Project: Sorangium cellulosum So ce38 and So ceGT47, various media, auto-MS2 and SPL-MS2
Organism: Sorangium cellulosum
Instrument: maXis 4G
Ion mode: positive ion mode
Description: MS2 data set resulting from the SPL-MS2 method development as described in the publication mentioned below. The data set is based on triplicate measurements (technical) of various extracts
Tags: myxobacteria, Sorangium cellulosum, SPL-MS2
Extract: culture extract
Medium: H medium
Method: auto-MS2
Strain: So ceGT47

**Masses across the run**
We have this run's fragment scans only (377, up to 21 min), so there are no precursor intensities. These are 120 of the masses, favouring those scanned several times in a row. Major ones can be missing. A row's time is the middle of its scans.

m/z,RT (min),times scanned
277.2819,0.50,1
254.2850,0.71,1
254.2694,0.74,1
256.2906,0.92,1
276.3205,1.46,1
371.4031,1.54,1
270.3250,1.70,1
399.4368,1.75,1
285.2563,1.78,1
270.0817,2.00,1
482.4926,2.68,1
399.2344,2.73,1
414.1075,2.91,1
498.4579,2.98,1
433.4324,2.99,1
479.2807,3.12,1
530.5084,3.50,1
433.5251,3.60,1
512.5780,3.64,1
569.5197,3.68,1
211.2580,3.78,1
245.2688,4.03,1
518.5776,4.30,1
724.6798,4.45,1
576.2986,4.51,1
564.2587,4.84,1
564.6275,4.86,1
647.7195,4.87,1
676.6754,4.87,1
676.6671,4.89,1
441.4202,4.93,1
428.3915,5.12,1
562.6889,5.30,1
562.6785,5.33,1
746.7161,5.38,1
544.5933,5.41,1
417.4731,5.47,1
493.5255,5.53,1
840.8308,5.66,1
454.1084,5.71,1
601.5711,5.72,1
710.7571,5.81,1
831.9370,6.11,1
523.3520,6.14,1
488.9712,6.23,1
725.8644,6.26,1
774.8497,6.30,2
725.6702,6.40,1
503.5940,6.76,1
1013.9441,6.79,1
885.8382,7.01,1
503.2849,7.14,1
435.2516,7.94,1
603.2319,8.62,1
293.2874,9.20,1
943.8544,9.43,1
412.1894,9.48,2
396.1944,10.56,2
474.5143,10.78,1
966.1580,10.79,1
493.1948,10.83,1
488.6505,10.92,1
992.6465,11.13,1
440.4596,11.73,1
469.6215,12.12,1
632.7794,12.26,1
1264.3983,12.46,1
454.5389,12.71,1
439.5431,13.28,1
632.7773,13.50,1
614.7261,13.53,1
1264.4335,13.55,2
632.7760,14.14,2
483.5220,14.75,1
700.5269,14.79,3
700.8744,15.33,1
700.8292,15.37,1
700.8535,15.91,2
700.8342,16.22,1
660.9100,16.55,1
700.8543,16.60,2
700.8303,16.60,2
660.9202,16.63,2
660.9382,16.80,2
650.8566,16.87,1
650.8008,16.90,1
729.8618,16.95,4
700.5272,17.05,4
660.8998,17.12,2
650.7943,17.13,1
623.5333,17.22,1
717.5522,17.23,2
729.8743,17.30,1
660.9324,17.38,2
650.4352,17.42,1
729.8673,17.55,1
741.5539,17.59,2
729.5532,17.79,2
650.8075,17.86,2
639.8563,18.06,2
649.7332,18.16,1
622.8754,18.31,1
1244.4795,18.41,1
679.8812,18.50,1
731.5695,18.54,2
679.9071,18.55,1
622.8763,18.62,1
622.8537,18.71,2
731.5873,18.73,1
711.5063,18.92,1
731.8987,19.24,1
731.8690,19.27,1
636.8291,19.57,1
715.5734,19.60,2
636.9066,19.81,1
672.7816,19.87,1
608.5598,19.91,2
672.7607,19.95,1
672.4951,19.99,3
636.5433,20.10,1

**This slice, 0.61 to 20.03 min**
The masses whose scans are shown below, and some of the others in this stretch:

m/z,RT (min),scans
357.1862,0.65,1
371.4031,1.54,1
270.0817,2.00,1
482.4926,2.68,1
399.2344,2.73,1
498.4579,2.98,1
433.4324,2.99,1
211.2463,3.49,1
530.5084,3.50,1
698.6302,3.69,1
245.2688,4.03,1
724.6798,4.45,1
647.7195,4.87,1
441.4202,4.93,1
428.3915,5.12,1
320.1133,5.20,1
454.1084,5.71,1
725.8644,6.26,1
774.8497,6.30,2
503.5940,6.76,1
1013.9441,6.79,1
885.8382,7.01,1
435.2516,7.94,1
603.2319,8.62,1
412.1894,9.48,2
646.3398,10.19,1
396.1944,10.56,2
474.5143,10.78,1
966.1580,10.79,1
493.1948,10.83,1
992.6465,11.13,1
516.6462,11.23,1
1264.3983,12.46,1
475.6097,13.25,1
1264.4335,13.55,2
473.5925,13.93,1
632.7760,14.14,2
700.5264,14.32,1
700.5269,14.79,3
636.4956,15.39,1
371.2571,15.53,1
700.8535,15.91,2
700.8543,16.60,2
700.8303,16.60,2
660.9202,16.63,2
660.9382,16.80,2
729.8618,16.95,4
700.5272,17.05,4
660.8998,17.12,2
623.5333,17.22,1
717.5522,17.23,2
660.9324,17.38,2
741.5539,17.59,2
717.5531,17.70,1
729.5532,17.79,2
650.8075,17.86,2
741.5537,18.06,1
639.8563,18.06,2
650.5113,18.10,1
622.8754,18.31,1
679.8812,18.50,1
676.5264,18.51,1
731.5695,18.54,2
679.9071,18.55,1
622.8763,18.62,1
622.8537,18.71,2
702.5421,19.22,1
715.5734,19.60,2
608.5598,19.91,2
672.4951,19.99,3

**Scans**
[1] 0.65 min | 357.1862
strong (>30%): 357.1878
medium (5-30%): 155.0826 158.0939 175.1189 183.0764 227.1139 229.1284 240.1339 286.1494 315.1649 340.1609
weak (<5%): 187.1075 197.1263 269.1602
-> Tentative composition C14H25N6O5+.
Chance of each structure for C14H24N6O5 [M+H]+: PyroGlu-Ala-Arg, CC(NC(=O)C1CCC(=O)N1)C(=O)NC(CCCN=C(N)N)C(=O)O (14%); none of these (86%)
Peak formulas, by exact mass: 155.0826: C7H11N2O2+; 175.1189: C6H15N4O2+; 183.0764: C8H11N2O3+; 187.1075: C8H15N2O3+; 197.1263: C8H15N5O+•; 227.1139: C9H15N4O3+; 229.1284: C9H17N4O3+; 240.1339: C11H18N3O3+; 269.1602: C12H21N4O3+ (C2H4N2O2 lost); 286.1494: C11H20N5O4+ (C3H5NO lost); 315.1649: C13H23N4O5+ (CH2N2 lost); 340.1609: C14H22N5O5+ (NH3 lost); 357.1878: C14H25N6O5+ (precursor)

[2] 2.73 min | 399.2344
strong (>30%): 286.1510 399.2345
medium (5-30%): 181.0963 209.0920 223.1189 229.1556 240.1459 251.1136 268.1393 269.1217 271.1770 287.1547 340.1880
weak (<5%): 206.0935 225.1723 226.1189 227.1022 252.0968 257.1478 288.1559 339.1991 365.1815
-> C17H31N6O5+; most likely C17H30N6O5 as [M+H]+. No structure assigned.
Peak formulas, by exact mass: 181.0963: C9H13N2O2+; 209.0920: C10H13N2O3+; 223.1189: C10H15N4O2+; 226.1189: C10H16N3O3+; 227.1022: C10H15N2O4+; 229.1556: C11H21N2O3+; 240.1459: C10H18N5O2+; 251.1136: C11H15N4O3+; 268.1393: C11H18N5O3+; 271.1770: C12H23N4O3+; 286.1510: C11H20N5O4+; 340.1880: C16H26N3O5+ (CH5N3 lost); 399.2345: C17H31N6O5+ (precursor)

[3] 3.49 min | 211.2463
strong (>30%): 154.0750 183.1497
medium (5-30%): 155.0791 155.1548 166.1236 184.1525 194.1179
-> No confident formula. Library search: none.

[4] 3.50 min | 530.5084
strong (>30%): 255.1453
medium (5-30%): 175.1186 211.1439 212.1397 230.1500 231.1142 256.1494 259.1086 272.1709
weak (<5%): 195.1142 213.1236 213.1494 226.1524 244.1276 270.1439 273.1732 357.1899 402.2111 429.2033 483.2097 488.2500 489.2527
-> Tentative formulas, best first: C32H68NO4+, score 0.08. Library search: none.

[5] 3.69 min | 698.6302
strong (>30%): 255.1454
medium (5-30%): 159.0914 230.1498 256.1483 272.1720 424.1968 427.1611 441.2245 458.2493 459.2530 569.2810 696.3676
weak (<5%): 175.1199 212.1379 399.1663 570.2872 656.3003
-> Tentative composition C42H84NO6+.
Peak formulas, by exact mass: 255.1454: C13H21NO4+•

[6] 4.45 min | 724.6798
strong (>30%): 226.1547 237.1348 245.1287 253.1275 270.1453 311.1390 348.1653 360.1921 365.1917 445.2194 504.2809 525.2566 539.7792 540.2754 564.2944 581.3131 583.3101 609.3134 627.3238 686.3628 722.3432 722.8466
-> Tentative composition C45H90NO5+.

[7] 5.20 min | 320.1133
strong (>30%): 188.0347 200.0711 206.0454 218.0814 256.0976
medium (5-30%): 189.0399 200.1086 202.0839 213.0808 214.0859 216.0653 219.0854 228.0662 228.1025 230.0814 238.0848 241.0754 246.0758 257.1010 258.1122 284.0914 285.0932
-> C16H18NO6+; most likely C16H17NO6 as [M+H]+. No structure assigned.
Peak formulas, by exact mass: 188.0347: C10H6NO3+; 200.0711: C12H10NO2+; 206.0454: C10H8NO4+; 214.0859: C13H12NO2+; 216.0653: C12H10NO3+; 218.0814: C12H12NO3+; 228.0662: C13H10NO3+ (C3H8O3 lost); 228.1025: C14H14NO2+ (C2H4O4 lost); 230.0814: C13H12NO3+ (C3H6O3 lost); 238.0848: C15H12NO2+; 246.0758: C13H12NO4+ (C3H6O2 lost); 256.0976: C15H14NO3+ (CH2O2 + H2O lost); 258.1122: C15H16NO3+ (CH2O3 lost); 284.0914: C16H14NO4+ (2 H2O lost)

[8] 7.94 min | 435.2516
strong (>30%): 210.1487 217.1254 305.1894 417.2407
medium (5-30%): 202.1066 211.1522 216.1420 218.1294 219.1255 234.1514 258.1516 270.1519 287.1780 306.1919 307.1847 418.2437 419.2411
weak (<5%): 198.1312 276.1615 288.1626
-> C20H39N2O6S+; most likely C20H38N2O6S as [M+H]+. No structure assigned.
Peak formulas, by exact mass: 198.1312: C11H20NS+; 202.1066: C9H16NO4+; 210.1487: C12H20NO2+; 216.1420: C11H22NOS+; 217.1254: C11H21O2S+; 234.1514: C11H24NO2S+; 258.1516: C13H24NO2S+; 270.1519: C14H24NO2S+; 276.1615: C13H26NO3S+; 287.1780: C14H27N2O2S+; 288.1626: C14H26NO3S+; 305.1894: C14H29N2O3S+; 417.2407: C20H37N2O5S+ (H2O lost)

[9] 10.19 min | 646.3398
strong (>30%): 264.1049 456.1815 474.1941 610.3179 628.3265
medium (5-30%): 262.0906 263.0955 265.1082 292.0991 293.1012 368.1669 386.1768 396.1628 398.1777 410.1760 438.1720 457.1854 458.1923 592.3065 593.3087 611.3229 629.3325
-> C35H52NO8S+; most likely C35H51NO8S as [M+H]+. No structure assigned.
Peak formulas, by exact mass: 263.0955: C11H19O5S+; 264.1049: C14H18NO2S+; 292.0991: C15H18NO3S+; 368.1669: C22H26NO2S+; 386.1768: C22H28NO3S+; 398.1777: C23H28NO3S+; 438.1720: C22H30O7S+•; 474.1941: C25H32NO6S+; 592.3065: C35H46NO5S+ (3 H2O lost); 610.3179: C35H48NO6S+ (2 H2O lost); 628.3265: C35H50NO7S+ (H2O lost)

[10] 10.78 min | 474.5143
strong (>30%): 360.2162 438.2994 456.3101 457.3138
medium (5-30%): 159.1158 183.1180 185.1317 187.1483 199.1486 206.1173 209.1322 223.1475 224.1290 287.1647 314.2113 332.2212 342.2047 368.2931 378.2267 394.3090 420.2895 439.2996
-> No confident formula. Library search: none.

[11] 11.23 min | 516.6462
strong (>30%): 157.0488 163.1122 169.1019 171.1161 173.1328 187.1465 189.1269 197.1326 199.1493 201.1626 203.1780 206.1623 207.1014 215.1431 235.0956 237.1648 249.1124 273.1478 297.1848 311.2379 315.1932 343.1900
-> Small ions: 173.1328 C13H17+, 169.1019 C13H13+. No confident formula. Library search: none.

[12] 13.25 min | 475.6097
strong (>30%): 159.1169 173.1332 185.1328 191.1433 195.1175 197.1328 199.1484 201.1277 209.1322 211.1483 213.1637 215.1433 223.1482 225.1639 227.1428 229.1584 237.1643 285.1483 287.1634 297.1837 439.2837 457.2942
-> Small ions: 173.1332 C13H17+, 159.1169 C12H15+. No confident formula. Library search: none.

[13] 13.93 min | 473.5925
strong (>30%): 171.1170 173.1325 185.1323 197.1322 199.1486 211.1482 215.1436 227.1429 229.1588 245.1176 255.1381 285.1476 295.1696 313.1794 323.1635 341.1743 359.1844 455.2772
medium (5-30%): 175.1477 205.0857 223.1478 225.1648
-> Small ions: 173.1325 C13H17+, 171.1170 C13H15+. No confident formula. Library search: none.

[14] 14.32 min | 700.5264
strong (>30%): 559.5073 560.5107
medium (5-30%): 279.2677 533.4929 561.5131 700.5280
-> Composition C39H75NO7P+; not identified further. Likely class: Glycerophospholipids.
Peak formulas, by exact mass: 279.2677: C19H35O+; 533.4929: C35H65O3+; 559.5073: C37H67O3+; 700.5280: C39H75NO7P+ (precursor)

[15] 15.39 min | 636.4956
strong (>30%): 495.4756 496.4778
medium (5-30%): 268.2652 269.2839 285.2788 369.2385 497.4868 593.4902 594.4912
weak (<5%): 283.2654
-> Tentative composition C34H71NO7P+. Likely class: Glycerophospholipids.
Peak formulas, by exact mass: 268.2652: C17H34NO+; 269.2839: C18H37O+; 285.2788: C18H37O2+; 369.2385: C17H38O6P+; 495.4756: C32H63O3+; 593.4902: C33H70O6P+ (HNCO lost)

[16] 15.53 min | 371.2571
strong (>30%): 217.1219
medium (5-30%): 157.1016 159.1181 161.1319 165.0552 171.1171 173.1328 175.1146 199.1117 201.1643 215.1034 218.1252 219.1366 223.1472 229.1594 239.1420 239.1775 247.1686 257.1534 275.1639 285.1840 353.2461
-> Composition C24H35O3+; not identified further.
Peak formulas, by exact mass: 157.1016: C12H13+; 161.1319: C12H17+; 165.0552: C9H9O3+; 171.1171: C13H15+; 173.1328: C13H17+; 199.1117: C14H15O+; 201.1643: C15H21+; 217.1219: C14H17O2+; 219.1366: C14H19O2+; 223.1472: C17H19+; 229.1594: C16H21O+; 239.1420: C17H19O+; 239.1775: C18H23+; 247.1686: C16H23O2+; 257.1534: C17H21O2+; 275.1639: C17H23O3+ (C7H12 lost); 285.1840: C19H25O2+ (C5H10O lost); 353.2461: C24H33O2+ (H2O lost)

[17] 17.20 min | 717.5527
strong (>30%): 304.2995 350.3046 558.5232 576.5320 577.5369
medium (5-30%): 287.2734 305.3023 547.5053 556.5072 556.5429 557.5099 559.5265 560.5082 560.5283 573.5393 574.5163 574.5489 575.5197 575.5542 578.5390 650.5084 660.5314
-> C39H78N2O7P+; most likely C39H77N2O7P as [M+H]+. No structure assigned. Likely class: Organic phosphoric acids and derivatives.
Peak formulas, by exact mass: 287.2734: C21H35+; 304.2995: C21H38N+; 350.3046: C22H40NO2+; 556.5072: C37H66NO2+; 556.5429: C38H70NO+; 558.5232: C37H68NO2+; 576.5320: C37H70NO3+; 650.5084: C35H73NO7P+ (C4H5N lost); 660.5314: C37H75NO6P+ (C2H3NO lost)

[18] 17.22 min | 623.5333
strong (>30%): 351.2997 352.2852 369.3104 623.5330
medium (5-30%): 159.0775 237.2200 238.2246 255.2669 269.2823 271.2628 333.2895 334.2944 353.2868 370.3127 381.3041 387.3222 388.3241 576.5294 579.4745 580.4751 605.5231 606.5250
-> Tentative composition C37H71N2O5+.
Chance of each structure for C37H70N2O5 [M+H]+: CCCCCCC=CCCCCCCCC(=O)OC(CCCCCCCC)CCCCCCC(=O)NC(CCCN)C(=O)O (19%); none of these (81%)
Peak formulas, by exact mass: 159.0775: C6H11N2O3+; 237.2200: C16H29O+; 255.2669: C17H35O+; 269.2823: C18H37O+; 271.2628: C17H35O2+; 333.2895: C21H37N2O+; 351.2997: C21H39N2O2+; 352.2852: C21H38NO3+; 369.3104: C21H41N2O3+; 387.3222: C21H43N2O4+; 579.4745: C34H63N2O5+ (C3H8 lost); 605.5231: C37H69N2O4+ (H2O lost); 623.5330: C37H71N2O5+ (precursor)

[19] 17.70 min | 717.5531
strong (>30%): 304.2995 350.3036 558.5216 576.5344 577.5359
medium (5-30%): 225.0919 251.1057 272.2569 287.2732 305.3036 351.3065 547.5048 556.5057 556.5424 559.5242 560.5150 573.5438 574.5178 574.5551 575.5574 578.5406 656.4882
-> C39H78N2O7P+; most likely C39H77N2O7P as [M+H]+. No structure assigned. Likely class: Organic phosphoric acids and derivatives.
Peak formulas, by exact mass: 225.0919: C15H13O2+; 272.2569: C16H34NO2+; 287.2732: C21H35+; 304.2995: C21H38N+; 350.3036: C22H40NO2+; 560.5150: C33H71NO3P+; 574.5178: C37H68NO3+; 574.5551: C38H72NO2+; 576.5344: C37H70NO3+

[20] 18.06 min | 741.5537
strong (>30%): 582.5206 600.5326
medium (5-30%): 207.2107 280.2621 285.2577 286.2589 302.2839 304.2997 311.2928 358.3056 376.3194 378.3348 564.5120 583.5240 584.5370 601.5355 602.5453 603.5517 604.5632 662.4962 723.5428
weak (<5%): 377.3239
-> Tentative composition C41H78N2O7P+.
Peak formulas, by exact mass: 207.2107: C15H27+; 280.2621: C18H34NO+; 285.2577: C21H33+; 302.2839: C21H36N+; 304.2997: C21H38N+; 311.2928: C20H39O2+; 376.3194: C24H42NO2+; 378.3348: C24H44NO2+; 600.5326: C39H70NO3+; 604.5632: C39H74NO3+; 723.5428: C41H76N2O6P+ (H2O lost)

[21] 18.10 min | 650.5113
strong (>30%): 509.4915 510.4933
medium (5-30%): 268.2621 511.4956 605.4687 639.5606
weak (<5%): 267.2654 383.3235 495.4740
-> Composition C35H73NO7P+; not identified further.
Peak formulas, by exact mass: 268.2621: C17H34NO+; 495.4740: C32H63O3+; 509.4915: C33H65O3+

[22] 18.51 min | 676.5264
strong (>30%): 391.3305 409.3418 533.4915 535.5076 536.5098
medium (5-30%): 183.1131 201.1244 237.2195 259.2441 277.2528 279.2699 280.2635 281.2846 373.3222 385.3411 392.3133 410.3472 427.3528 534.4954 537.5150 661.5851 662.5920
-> C37H75NO7P+; most likely C37H74NO7P as [M+H]+. No structure assigned.
Peak formulas, by exact mass: 183.1131: C7H20O3P+; 237.2195: C16H29O+; 277.2528: C19H33O+; 279.2699: C19H35O+; 280.2635: C18H34NO+; 281.2846: C19H37O+; 391.3305: C22H48O3P+; 409.3418: C22H50O4P+; 533.4915: C35H65O3+; 535.5076: C35H67O3+

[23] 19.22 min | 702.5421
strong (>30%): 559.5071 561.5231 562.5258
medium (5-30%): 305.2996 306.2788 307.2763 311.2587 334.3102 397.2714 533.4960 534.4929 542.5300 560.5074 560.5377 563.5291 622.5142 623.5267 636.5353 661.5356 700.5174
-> C39H77NO7P+; most likely C39H76NO7P as [M+H]+. No structure assigned.
Peak formulas, by exact mass: 306.2788: C20H36NO+; 311.2587: C19H35O3+; 334.3102: C22H40NO+; 397.2714: C19H42O6P+; 542.5300: C37H68NO+; 559.5071: C37H67O3+; 560.5377: C37H70NO2+; 561.5231: C37H69O3+; 622.5142: C34H73NO6P+ (C5H4O lost); 636.5353: C35H75NO6P+ (C4H2O lost)

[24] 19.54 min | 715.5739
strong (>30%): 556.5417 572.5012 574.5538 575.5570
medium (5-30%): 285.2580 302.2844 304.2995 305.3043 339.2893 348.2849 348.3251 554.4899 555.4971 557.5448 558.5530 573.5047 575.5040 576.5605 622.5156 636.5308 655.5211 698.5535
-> Tentatively the lipid PE-Cer 38:2;O2 (C40H79N2O6P, [M+H]+).
Peak formulas, by exact mass: 285.2580: C21H33+; 302.2844: C21H36N+; 304.2995: C21H38N+; 339.2893: C21H39O3+; 348.3251: C23H42NO+; 572.5012: C37H66NO3+; 574.5538: C38H72NO2+; 622.5156: C34H73NO6P+ (C6H7N lost); 636.5308: C35H75NO6P+ (C5H5N lost); 655.5211: C37H72N2O5P+ (C3H8O lost)

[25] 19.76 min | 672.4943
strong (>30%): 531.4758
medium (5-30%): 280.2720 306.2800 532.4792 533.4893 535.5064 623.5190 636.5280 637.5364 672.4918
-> Composition C37H71NO7P+; not identified further.
Peak formulas, by exact mass: 306.2800: C20H36NO+; 531.4758: C35H63O3+; 533.4893: C35H65O3+; 535.5064: C35H67O3+; 672.4918: C37H71NO7P+ (precursor)

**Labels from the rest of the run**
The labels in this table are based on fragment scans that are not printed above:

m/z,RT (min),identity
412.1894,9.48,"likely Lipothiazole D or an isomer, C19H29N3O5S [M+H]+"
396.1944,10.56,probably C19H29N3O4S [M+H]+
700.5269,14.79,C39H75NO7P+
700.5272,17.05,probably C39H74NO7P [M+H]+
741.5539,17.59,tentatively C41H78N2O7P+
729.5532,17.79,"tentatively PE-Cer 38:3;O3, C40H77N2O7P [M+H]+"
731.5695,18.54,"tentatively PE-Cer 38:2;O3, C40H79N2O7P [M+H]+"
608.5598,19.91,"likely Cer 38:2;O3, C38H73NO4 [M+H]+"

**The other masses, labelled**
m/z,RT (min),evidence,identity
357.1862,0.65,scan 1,tentatively C14H25N6O5+
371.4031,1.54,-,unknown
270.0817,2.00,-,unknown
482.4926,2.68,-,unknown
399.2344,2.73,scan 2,probably C17H30N6O5 [M+H]+
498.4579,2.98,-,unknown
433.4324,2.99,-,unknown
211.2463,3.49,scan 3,unknown
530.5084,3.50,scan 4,unknown
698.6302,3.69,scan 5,tentatively C42H84NO6+
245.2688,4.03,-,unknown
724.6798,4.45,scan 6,tentatively C45H90NO5+
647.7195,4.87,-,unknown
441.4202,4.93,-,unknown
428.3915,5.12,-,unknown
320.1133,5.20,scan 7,probably C16H17NO6 [M+H]+
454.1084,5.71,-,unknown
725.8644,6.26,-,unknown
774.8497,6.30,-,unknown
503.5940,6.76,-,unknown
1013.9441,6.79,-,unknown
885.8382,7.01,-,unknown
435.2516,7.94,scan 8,probably C20H38N2O6S [M+H]+
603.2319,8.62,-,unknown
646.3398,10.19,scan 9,probably C35H51NO8S [M+H]+
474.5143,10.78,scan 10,unknown
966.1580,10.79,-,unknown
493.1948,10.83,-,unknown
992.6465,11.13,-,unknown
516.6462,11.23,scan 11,unknown
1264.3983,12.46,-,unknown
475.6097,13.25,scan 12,unknown
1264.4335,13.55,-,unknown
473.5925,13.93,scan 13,unknown
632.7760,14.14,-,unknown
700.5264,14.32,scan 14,C39H75NO7P+
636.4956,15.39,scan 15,tentatively C34H71NO7P+
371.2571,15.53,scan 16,C24H35O3+
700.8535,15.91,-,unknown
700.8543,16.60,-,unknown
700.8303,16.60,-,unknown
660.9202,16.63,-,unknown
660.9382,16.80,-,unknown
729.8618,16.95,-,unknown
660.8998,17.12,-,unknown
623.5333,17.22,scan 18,tentatively C37H71N2O5+
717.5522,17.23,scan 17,probably C39H77N2O7P [M+H]+
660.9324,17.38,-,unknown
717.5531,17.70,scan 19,probably C39H77N2O7P [M+H]+
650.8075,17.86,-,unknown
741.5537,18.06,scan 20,tentatively C41H78N2O7P+
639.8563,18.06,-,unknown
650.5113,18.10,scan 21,C35H73NO7P+
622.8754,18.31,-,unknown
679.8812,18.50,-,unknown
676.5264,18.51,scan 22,probably C37H74NO7P [M+H]+
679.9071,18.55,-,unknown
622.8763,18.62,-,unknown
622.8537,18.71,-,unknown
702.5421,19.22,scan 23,probably C39H76NO7P [M+H]+
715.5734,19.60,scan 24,"tentatively PE-Cer 38:2;O2, C40H79N2O6P [M+H]+"
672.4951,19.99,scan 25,C37H71NO7P+